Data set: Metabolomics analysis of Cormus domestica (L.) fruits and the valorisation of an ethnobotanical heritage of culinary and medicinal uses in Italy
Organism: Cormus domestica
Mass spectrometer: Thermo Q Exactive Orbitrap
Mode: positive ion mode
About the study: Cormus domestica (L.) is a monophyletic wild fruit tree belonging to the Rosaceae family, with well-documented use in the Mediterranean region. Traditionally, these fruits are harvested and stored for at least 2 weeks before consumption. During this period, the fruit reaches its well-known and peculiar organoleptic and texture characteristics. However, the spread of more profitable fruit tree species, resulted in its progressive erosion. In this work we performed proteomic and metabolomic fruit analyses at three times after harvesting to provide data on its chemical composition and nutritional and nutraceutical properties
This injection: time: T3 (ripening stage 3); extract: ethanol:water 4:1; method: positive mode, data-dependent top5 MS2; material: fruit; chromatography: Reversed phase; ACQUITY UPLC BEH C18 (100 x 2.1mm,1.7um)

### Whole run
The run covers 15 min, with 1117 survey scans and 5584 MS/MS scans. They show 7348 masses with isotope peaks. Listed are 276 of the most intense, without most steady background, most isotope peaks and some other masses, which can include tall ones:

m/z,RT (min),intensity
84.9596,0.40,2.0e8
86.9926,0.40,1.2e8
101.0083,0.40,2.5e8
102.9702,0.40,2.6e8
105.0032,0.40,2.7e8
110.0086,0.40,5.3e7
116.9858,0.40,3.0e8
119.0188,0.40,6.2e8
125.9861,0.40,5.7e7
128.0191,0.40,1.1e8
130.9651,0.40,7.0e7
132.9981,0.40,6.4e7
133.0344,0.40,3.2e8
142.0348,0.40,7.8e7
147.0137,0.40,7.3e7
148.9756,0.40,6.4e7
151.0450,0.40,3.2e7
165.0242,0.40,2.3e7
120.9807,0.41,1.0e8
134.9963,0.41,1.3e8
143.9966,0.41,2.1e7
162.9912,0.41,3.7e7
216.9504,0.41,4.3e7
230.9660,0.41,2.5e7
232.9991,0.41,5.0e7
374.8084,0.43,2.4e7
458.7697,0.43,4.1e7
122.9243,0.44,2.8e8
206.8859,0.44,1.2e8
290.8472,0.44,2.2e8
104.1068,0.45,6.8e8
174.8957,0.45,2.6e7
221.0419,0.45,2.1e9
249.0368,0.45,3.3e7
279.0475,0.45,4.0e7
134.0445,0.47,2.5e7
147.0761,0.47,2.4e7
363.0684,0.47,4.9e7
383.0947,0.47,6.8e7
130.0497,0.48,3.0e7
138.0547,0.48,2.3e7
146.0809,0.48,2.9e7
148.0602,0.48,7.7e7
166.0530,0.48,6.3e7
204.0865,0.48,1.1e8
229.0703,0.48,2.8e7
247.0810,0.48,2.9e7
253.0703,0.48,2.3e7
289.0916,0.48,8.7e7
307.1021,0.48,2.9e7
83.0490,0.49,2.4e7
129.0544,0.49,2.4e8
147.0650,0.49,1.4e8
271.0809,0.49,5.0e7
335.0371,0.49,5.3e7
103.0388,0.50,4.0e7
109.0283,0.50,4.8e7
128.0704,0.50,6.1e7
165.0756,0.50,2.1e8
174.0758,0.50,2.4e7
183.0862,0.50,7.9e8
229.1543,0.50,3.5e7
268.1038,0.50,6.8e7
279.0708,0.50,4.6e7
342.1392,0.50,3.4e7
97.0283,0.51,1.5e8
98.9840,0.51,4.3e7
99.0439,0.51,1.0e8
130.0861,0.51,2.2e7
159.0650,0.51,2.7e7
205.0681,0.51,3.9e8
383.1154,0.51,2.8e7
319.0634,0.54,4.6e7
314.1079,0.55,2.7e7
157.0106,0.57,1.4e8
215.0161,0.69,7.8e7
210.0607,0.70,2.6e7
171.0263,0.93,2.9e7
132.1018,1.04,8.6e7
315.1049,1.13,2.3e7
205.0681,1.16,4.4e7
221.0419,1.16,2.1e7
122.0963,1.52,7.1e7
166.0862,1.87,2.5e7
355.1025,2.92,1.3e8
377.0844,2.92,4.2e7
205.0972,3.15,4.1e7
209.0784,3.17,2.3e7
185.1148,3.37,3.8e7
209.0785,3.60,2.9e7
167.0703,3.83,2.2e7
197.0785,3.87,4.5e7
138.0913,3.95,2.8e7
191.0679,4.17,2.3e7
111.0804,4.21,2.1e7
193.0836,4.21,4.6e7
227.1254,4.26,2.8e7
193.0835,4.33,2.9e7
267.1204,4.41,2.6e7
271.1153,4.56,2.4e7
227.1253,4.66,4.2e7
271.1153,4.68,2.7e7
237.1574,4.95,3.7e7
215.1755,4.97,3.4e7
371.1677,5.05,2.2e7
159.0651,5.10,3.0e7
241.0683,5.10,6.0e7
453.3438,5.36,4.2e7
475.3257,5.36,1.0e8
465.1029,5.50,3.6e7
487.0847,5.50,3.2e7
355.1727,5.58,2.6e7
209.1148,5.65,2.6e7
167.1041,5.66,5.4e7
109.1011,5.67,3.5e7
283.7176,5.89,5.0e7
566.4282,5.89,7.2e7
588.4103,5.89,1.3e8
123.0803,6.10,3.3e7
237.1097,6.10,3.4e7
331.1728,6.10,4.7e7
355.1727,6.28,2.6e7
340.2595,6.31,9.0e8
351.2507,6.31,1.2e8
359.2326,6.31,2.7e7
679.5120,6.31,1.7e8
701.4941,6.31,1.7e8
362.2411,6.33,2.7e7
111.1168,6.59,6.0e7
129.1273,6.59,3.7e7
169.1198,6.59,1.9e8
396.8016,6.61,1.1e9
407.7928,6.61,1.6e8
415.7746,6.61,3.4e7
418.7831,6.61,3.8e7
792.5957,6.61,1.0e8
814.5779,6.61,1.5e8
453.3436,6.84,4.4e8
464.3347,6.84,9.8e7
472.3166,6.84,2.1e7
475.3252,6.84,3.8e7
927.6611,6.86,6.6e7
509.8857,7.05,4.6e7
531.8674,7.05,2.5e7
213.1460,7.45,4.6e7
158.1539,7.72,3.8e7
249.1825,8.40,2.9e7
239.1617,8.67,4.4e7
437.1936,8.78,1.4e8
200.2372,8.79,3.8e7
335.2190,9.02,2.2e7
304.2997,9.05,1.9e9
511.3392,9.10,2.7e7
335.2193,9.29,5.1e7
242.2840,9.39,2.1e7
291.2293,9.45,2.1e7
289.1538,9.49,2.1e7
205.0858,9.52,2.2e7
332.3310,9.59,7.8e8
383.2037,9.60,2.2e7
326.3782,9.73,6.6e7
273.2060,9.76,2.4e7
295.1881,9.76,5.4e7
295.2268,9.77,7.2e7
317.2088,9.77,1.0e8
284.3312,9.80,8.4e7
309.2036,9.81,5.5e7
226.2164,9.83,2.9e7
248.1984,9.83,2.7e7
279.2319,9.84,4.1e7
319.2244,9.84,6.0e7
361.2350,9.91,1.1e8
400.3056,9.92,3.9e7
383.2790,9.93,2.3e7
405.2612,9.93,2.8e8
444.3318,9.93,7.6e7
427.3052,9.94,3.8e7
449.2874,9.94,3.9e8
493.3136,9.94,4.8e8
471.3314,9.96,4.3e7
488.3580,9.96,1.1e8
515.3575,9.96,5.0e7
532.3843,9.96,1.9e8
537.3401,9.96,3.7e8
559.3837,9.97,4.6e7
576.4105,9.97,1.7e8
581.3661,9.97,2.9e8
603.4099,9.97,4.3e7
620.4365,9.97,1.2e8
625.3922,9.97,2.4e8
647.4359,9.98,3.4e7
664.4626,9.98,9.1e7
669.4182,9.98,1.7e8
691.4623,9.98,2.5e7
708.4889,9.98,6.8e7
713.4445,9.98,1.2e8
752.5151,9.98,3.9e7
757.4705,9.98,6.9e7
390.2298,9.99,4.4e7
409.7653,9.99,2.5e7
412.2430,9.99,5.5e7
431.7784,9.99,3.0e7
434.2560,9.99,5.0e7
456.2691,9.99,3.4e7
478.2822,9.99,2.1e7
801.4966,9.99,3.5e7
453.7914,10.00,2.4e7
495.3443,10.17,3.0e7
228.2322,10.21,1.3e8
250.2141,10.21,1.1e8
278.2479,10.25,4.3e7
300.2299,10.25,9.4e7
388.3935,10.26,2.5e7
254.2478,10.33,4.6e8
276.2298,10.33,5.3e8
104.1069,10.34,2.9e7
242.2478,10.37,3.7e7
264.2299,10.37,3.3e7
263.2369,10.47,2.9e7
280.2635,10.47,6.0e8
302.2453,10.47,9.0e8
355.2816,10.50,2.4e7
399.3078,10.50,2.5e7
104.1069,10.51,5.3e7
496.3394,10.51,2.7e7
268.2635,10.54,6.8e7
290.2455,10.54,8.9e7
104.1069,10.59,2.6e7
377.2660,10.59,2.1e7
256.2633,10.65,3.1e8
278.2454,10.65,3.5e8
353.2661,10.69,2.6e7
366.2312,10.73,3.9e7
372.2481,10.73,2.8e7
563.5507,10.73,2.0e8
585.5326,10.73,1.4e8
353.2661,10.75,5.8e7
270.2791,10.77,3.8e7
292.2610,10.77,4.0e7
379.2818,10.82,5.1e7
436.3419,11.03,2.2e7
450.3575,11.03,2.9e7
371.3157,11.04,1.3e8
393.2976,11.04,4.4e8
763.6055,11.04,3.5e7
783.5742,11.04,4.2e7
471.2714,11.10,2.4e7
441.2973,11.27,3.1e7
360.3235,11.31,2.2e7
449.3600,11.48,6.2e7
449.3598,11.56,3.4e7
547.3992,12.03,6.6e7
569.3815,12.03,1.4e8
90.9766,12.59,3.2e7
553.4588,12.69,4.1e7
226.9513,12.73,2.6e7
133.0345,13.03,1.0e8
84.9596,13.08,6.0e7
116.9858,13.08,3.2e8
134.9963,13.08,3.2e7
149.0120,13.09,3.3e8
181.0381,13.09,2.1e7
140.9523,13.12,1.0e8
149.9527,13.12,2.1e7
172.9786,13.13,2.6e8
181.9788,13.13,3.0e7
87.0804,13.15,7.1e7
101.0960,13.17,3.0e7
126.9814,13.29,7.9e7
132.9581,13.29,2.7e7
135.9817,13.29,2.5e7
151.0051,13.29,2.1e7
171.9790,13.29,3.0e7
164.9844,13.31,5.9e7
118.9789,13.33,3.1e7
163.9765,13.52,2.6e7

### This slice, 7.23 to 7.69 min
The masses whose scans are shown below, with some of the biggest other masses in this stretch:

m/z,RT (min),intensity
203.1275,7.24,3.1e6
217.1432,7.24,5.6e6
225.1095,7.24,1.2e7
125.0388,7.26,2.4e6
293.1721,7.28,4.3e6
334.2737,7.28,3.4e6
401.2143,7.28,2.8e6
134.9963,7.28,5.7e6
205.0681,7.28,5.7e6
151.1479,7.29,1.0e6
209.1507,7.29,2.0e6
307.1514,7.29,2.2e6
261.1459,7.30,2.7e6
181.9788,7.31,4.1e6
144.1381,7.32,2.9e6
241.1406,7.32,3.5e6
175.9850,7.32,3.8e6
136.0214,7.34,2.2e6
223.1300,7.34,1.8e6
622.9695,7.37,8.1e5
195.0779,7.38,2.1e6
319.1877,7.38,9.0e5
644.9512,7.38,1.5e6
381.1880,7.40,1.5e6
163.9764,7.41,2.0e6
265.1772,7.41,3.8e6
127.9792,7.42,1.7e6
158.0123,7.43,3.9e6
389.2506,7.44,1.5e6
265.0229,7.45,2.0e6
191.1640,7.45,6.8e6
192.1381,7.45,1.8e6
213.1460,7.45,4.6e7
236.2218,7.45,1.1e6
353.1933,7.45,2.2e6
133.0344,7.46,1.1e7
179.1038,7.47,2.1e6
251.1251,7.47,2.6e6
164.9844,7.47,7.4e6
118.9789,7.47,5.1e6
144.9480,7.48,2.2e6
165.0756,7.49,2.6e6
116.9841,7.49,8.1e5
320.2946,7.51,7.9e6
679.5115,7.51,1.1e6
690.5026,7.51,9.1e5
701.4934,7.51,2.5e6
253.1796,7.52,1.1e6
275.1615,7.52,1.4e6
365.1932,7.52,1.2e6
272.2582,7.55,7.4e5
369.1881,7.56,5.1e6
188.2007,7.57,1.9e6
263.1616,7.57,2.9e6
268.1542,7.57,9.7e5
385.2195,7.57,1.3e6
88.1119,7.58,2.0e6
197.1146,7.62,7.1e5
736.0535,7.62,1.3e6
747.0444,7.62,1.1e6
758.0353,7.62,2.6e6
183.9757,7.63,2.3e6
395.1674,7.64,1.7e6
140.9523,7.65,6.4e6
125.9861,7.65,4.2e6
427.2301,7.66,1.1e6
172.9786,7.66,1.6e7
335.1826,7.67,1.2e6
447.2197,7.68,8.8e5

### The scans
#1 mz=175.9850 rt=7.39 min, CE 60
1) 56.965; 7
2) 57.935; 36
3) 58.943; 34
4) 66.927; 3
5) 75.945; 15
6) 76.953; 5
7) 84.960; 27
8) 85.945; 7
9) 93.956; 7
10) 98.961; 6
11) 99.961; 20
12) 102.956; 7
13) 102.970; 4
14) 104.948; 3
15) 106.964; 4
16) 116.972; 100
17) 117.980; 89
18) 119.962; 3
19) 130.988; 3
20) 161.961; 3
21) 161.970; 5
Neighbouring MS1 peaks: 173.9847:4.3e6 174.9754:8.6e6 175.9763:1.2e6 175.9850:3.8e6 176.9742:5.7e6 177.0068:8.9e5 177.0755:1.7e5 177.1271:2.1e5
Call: Likely inorganic or metal-containing ion.

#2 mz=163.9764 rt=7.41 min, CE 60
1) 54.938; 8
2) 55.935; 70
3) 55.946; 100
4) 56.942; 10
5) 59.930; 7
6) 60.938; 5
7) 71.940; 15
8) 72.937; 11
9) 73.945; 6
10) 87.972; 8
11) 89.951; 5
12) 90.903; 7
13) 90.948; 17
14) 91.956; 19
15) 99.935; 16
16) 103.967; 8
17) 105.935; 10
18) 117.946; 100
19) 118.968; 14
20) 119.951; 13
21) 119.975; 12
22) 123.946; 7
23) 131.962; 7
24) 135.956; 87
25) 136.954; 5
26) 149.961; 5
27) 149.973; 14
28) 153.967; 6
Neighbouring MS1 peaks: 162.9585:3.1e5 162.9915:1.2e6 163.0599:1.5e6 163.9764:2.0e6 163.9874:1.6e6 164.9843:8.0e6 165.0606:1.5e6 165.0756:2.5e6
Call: Likely inorganic or metal-containing ion. The spectrum may be mixed.

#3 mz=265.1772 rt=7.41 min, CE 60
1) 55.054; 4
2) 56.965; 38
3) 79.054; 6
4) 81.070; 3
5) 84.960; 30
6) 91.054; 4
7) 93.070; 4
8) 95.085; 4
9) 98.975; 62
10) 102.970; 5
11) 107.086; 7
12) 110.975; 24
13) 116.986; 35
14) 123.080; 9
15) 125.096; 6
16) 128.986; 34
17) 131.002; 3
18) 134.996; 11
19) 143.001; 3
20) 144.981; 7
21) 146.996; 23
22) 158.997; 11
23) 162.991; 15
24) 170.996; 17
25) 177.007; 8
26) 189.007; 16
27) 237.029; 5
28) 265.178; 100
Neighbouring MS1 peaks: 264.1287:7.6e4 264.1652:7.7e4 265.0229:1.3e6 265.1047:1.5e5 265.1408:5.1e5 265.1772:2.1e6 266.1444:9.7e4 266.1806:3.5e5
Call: Fragments with one fitting formula: 125.096 C8H13O+, 81.070 C6H9+, 55.054 C4H7+. The spectrum may be mixed.

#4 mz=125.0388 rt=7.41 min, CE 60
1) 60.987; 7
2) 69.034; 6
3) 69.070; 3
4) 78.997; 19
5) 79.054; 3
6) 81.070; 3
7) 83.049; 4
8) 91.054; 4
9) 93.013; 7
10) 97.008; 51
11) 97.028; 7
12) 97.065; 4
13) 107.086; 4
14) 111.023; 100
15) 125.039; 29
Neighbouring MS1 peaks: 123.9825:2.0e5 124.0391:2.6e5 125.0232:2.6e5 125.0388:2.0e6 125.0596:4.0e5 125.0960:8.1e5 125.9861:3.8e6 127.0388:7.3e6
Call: Reads as aluminium adduct ion (AlC2H10O4+).

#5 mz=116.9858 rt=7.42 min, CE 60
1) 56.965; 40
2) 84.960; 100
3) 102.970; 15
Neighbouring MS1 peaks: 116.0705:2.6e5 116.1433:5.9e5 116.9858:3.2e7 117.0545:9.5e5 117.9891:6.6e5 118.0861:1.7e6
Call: Likely inorganic or metal-containing ion.

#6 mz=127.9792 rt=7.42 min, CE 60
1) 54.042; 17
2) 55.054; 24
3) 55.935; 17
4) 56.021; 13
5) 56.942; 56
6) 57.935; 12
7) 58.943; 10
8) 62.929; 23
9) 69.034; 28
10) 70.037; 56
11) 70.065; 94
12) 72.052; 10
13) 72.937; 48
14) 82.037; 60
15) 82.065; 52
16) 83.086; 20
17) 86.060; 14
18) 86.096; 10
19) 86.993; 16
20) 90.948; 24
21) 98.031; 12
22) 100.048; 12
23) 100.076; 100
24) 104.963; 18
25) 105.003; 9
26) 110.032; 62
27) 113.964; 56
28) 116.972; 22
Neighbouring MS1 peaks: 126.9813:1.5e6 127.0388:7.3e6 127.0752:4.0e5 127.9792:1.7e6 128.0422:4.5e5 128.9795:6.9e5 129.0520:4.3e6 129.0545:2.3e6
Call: No annotation.

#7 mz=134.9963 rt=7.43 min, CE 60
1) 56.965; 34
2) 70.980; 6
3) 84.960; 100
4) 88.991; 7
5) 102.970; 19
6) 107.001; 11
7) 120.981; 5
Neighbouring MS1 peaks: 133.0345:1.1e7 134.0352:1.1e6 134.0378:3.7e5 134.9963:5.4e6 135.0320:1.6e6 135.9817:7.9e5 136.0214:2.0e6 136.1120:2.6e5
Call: Reads as calcium adduct ion (CaC2H7O4+).

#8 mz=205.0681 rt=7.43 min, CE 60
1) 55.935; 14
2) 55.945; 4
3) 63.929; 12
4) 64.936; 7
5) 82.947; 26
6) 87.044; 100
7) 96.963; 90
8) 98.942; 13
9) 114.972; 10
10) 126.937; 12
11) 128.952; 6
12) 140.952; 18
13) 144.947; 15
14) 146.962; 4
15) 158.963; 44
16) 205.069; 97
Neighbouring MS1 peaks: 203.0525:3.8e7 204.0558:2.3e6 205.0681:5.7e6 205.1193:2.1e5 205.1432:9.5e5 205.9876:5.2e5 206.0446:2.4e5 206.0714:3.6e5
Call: Ion formula C6H14NaO6+; adduct and structure open. Another ion of the same compound would help confirm this. Some main peaks are unassigned, so the spectrum may be mixed.

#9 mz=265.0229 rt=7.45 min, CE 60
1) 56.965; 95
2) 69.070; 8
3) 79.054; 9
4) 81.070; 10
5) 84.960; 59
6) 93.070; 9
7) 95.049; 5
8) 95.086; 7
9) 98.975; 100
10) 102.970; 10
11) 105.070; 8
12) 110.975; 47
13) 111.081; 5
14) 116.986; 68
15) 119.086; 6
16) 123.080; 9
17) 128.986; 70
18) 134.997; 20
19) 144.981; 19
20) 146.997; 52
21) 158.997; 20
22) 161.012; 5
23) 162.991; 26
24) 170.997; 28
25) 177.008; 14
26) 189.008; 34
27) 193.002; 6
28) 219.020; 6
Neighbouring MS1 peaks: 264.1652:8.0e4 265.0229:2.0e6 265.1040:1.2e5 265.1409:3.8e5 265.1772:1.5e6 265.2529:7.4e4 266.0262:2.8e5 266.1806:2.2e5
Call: Reads as calcium adduct ion (CaC7H13O8+). The spectrum may be mixed.

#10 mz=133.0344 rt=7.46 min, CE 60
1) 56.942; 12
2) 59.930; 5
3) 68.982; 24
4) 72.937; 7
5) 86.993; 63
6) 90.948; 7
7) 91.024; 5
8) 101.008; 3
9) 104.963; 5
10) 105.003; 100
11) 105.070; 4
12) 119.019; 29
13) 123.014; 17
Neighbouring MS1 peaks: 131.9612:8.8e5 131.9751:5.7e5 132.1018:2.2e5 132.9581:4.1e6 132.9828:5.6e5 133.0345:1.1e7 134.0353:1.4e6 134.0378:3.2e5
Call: Reads as magnesium adduct ion (MgC3H9O4+).

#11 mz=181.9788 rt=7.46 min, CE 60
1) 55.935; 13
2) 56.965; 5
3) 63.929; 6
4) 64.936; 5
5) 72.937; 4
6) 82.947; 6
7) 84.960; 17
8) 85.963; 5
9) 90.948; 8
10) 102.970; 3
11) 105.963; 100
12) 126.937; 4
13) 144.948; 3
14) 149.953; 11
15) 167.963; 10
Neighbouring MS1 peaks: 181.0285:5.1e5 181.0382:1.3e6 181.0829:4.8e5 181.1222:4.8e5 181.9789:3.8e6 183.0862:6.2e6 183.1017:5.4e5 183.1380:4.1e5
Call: Likely inorganic or metal-containing ion.

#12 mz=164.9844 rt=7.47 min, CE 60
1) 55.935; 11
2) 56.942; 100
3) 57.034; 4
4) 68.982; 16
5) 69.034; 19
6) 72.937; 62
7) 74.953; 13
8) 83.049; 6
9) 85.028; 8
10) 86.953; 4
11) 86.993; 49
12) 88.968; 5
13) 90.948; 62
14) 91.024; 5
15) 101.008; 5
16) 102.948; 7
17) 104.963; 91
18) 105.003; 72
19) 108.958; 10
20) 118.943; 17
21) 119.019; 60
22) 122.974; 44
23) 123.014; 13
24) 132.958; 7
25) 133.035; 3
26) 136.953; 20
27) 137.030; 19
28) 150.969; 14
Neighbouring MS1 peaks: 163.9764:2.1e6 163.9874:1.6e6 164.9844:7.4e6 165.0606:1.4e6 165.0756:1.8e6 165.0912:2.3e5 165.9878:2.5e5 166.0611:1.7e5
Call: Likely inorganic or metal-containing ion.

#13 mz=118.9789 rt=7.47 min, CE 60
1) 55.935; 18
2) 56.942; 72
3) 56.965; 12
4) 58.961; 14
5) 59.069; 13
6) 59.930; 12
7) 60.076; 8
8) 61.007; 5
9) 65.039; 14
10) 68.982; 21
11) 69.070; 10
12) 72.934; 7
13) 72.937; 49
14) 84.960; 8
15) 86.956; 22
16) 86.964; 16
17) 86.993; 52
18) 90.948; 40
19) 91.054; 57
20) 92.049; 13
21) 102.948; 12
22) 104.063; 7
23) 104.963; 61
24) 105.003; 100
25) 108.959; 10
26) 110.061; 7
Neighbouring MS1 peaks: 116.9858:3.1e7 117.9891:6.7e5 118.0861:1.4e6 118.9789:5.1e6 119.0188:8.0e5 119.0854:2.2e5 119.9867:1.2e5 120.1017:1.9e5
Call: Precursor loses C2H4 to 90.948, C2H6O to 72.937.

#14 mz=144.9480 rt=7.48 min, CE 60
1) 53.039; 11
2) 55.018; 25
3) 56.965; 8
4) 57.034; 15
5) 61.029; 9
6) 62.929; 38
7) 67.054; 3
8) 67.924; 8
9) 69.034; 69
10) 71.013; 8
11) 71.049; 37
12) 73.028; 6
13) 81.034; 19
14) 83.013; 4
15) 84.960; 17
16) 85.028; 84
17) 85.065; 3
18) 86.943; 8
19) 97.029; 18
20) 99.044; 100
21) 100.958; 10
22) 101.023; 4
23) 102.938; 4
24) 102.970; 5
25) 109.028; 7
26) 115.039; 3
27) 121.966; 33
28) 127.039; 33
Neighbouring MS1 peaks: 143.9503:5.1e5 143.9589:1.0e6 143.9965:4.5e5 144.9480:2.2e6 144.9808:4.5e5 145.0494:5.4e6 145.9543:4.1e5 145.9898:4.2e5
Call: Likely inorganic or metal-containing ion. A better scan would help confirm this. The spectrum may be mixed.

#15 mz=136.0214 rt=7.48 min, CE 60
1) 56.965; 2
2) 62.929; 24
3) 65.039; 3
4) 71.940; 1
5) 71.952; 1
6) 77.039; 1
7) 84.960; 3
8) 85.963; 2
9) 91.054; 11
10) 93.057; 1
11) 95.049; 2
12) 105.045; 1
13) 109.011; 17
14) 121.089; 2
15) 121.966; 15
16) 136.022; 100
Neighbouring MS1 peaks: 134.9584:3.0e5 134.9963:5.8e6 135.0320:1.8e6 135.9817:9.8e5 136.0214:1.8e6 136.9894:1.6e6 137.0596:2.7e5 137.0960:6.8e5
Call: Ion formula probably C7H6NS+. The spectrum may be mixed.

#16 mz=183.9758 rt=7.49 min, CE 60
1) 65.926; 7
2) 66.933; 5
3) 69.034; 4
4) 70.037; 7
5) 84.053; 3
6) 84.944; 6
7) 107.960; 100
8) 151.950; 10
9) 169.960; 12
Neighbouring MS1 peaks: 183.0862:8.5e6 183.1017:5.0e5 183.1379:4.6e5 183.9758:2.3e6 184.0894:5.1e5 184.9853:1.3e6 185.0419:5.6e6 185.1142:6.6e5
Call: Likely inorganic or metal-containing ion.

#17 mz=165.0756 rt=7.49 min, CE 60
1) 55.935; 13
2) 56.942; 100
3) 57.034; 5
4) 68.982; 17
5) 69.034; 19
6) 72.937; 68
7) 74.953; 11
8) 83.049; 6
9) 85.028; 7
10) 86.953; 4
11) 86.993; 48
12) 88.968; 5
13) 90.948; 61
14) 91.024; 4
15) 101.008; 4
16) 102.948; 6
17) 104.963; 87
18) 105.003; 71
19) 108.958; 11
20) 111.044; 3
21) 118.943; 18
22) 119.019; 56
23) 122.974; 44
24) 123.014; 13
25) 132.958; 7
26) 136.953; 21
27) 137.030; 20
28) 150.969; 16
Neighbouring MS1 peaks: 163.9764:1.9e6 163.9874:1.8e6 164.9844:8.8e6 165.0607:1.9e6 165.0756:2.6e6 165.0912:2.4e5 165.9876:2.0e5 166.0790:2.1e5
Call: Ion C6H13O5+, likely [M+H]+ of C6H12O5; structure open. Some main peaks are unassigned, so the spectrum may be mixed. The spectrum may be mixed.

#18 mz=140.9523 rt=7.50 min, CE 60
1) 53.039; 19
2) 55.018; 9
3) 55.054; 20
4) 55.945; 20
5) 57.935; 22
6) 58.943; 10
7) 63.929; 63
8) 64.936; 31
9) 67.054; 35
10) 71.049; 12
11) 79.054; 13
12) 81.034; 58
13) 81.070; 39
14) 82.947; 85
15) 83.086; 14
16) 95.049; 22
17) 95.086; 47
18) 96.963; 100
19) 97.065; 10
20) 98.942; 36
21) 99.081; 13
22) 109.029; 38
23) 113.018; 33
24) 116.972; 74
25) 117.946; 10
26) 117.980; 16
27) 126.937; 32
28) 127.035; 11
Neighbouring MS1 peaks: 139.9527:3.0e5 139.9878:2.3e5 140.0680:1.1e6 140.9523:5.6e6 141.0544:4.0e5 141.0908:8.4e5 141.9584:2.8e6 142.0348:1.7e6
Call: Precursor loses C2H2O to 98.942, CO2 to 96.963.

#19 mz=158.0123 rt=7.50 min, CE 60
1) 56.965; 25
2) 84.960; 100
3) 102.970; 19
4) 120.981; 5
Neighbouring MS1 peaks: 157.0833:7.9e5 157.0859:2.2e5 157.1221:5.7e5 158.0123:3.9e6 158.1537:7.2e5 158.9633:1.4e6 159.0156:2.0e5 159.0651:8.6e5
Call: Likely inorganic or metal-containing ion.

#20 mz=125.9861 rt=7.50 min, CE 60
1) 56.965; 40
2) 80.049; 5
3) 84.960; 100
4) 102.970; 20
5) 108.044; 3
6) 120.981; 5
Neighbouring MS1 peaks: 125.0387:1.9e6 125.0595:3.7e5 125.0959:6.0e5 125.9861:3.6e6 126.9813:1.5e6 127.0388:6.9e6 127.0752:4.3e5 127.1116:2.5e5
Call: Reads as calcium adduct ion (CaC3H4NO2+).

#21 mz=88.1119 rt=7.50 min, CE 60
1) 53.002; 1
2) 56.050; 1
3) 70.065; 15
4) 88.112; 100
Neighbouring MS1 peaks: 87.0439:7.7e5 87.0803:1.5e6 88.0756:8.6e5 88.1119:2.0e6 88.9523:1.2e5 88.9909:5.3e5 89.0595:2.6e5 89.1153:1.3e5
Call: Ion formula C5H14N+; adduct and structure open.

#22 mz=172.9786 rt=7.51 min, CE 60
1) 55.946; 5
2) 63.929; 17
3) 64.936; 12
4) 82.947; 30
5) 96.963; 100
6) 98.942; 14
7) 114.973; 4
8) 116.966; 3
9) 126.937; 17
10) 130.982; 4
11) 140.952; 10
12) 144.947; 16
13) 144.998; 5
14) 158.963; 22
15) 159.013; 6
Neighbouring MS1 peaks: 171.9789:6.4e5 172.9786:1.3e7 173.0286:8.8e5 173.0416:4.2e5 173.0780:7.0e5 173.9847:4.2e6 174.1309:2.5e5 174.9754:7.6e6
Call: Likely inorganic or metal-containing ion.

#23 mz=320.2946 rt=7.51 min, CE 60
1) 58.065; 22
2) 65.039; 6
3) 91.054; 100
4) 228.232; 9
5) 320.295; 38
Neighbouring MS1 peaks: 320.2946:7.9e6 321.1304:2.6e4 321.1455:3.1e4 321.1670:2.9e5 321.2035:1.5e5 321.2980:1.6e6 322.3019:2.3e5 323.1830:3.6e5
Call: Ion C21H38NO+, likely [M]+ of C21H38NO; structure open. Class: Benzene and substituted derivatives.
Peak formulas, by exact mass: 58.065 C3H8N+ | 65.039 C5H5+ | 91.054 C7H7+ | 228.232 C14H30NO+ loss of C7H8 | 320.295 C21H38NO+ precursor

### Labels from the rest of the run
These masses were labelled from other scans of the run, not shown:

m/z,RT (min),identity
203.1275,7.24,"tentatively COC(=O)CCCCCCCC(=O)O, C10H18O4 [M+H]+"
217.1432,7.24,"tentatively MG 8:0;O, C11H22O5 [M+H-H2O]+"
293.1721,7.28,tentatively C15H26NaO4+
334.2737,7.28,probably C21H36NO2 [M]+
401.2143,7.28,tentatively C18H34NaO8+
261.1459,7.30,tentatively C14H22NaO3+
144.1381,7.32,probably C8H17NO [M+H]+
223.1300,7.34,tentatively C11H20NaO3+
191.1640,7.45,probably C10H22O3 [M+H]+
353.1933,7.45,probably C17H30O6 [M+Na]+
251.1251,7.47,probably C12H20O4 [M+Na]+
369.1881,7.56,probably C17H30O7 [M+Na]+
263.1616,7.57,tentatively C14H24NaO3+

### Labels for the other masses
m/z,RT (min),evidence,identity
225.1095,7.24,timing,probably [M+Na]+ of the molecule that gives 203.1275 (tentatively COC(=O)CCCCCCCC(=O)O)
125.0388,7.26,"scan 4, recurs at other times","probably an aluminium adduct ion (perhaps background, or a peak's tail)"
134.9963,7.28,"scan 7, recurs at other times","probably a calcium adduct ion (perhaps background, or a peak's tail)"
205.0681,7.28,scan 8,probably C6H14NaO6+ (the spectrum may be mixed)
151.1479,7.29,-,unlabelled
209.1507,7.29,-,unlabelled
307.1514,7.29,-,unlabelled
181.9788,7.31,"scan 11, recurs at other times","probably an inorganic or metal-containing ion (perhaps background, or a peak's tail)"
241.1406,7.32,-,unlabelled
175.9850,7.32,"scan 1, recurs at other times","probably an inorganic or metal-containing ion (perhaps background, or a peak's tail)"
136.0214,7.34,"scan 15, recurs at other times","tentatively C7H6NS+ (the spectrum may be mixed) (perhaps background, or a peak's tail)"
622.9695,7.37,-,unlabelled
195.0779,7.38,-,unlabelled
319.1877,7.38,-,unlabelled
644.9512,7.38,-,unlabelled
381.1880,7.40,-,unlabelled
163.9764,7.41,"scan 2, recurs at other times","probably an inorganic or metal-containing ion (perhaps background, or a peak's tail)"
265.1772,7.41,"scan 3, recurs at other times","unlabelled (perhaps background, or a peak's tail)"
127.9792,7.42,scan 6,unlabelled
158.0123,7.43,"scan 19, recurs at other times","probably an inorganic or metal-containing ion (perhaps background, or a peak's tail)"
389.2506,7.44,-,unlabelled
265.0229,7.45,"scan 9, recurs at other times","probably a calcium adduct ion (perhaps background, or a peak's tail)"
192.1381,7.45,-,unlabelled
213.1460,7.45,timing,probably [M+Na]+ of the molecule that gives 191.1640 (C10H22O3)
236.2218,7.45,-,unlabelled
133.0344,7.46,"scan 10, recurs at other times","probably a magnesium adduct ion (perhaps background, or a peak's tail)"
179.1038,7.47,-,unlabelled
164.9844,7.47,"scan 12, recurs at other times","probably an inorganic or metal-containing ion (perhaps background, or a peak's tail)"
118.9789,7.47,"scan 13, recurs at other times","unlabelled (perhaps background, or a peak's tail)"
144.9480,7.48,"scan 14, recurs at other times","probably an inorganic or metal-containing ion (perhaps background, or a peak's tail)"
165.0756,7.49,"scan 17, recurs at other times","probably C6H12O5 [M+H]+ (the spectrum may be mixed) (perhaps background, or a peak's tail)"
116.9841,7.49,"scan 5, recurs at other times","probably an inorganic or metal-containing ion (perhaps background, or a peak's tail)"
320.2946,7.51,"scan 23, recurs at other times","probably C21H38NO [M]+ (perhaps background, or a peak's tail)"
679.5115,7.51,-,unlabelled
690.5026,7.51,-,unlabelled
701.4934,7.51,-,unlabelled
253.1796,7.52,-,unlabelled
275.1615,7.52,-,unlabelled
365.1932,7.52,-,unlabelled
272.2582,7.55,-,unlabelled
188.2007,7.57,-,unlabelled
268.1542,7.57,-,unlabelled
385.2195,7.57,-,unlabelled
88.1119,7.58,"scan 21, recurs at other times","probably C5H14N+ (perhaps background, or a peak's tail)"
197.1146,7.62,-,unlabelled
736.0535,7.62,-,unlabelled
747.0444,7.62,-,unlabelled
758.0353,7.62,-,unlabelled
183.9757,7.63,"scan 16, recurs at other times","probably an inorganic or metal-containing ion (perhaps background, or a peak's tail)"
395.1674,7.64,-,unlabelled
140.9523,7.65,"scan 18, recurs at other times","unlabelled (perhaps background, or a peak's tail)"
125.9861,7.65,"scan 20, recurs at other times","probably a calcium adduct ion (perhaps background, or a peak's tail)"
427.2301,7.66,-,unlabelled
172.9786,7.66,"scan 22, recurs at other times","probably an inorganic or metal-containing ion (perhaps background, or a peak's tail)"
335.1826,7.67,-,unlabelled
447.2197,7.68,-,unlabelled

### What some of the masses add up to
- At 7.24 min, 2 masses probably come from one molecule, tentatively COC(=O)CCCCCCCC(=O)O (C10H18O4): 203.1275 [M+H]+ and 225.1095 [M+Na]+.
- At 7.45 min, 2 masses probably come from one molecule, C10H22O3: 191.1640 [M+H]+ and 213.1460 [M+Na]+.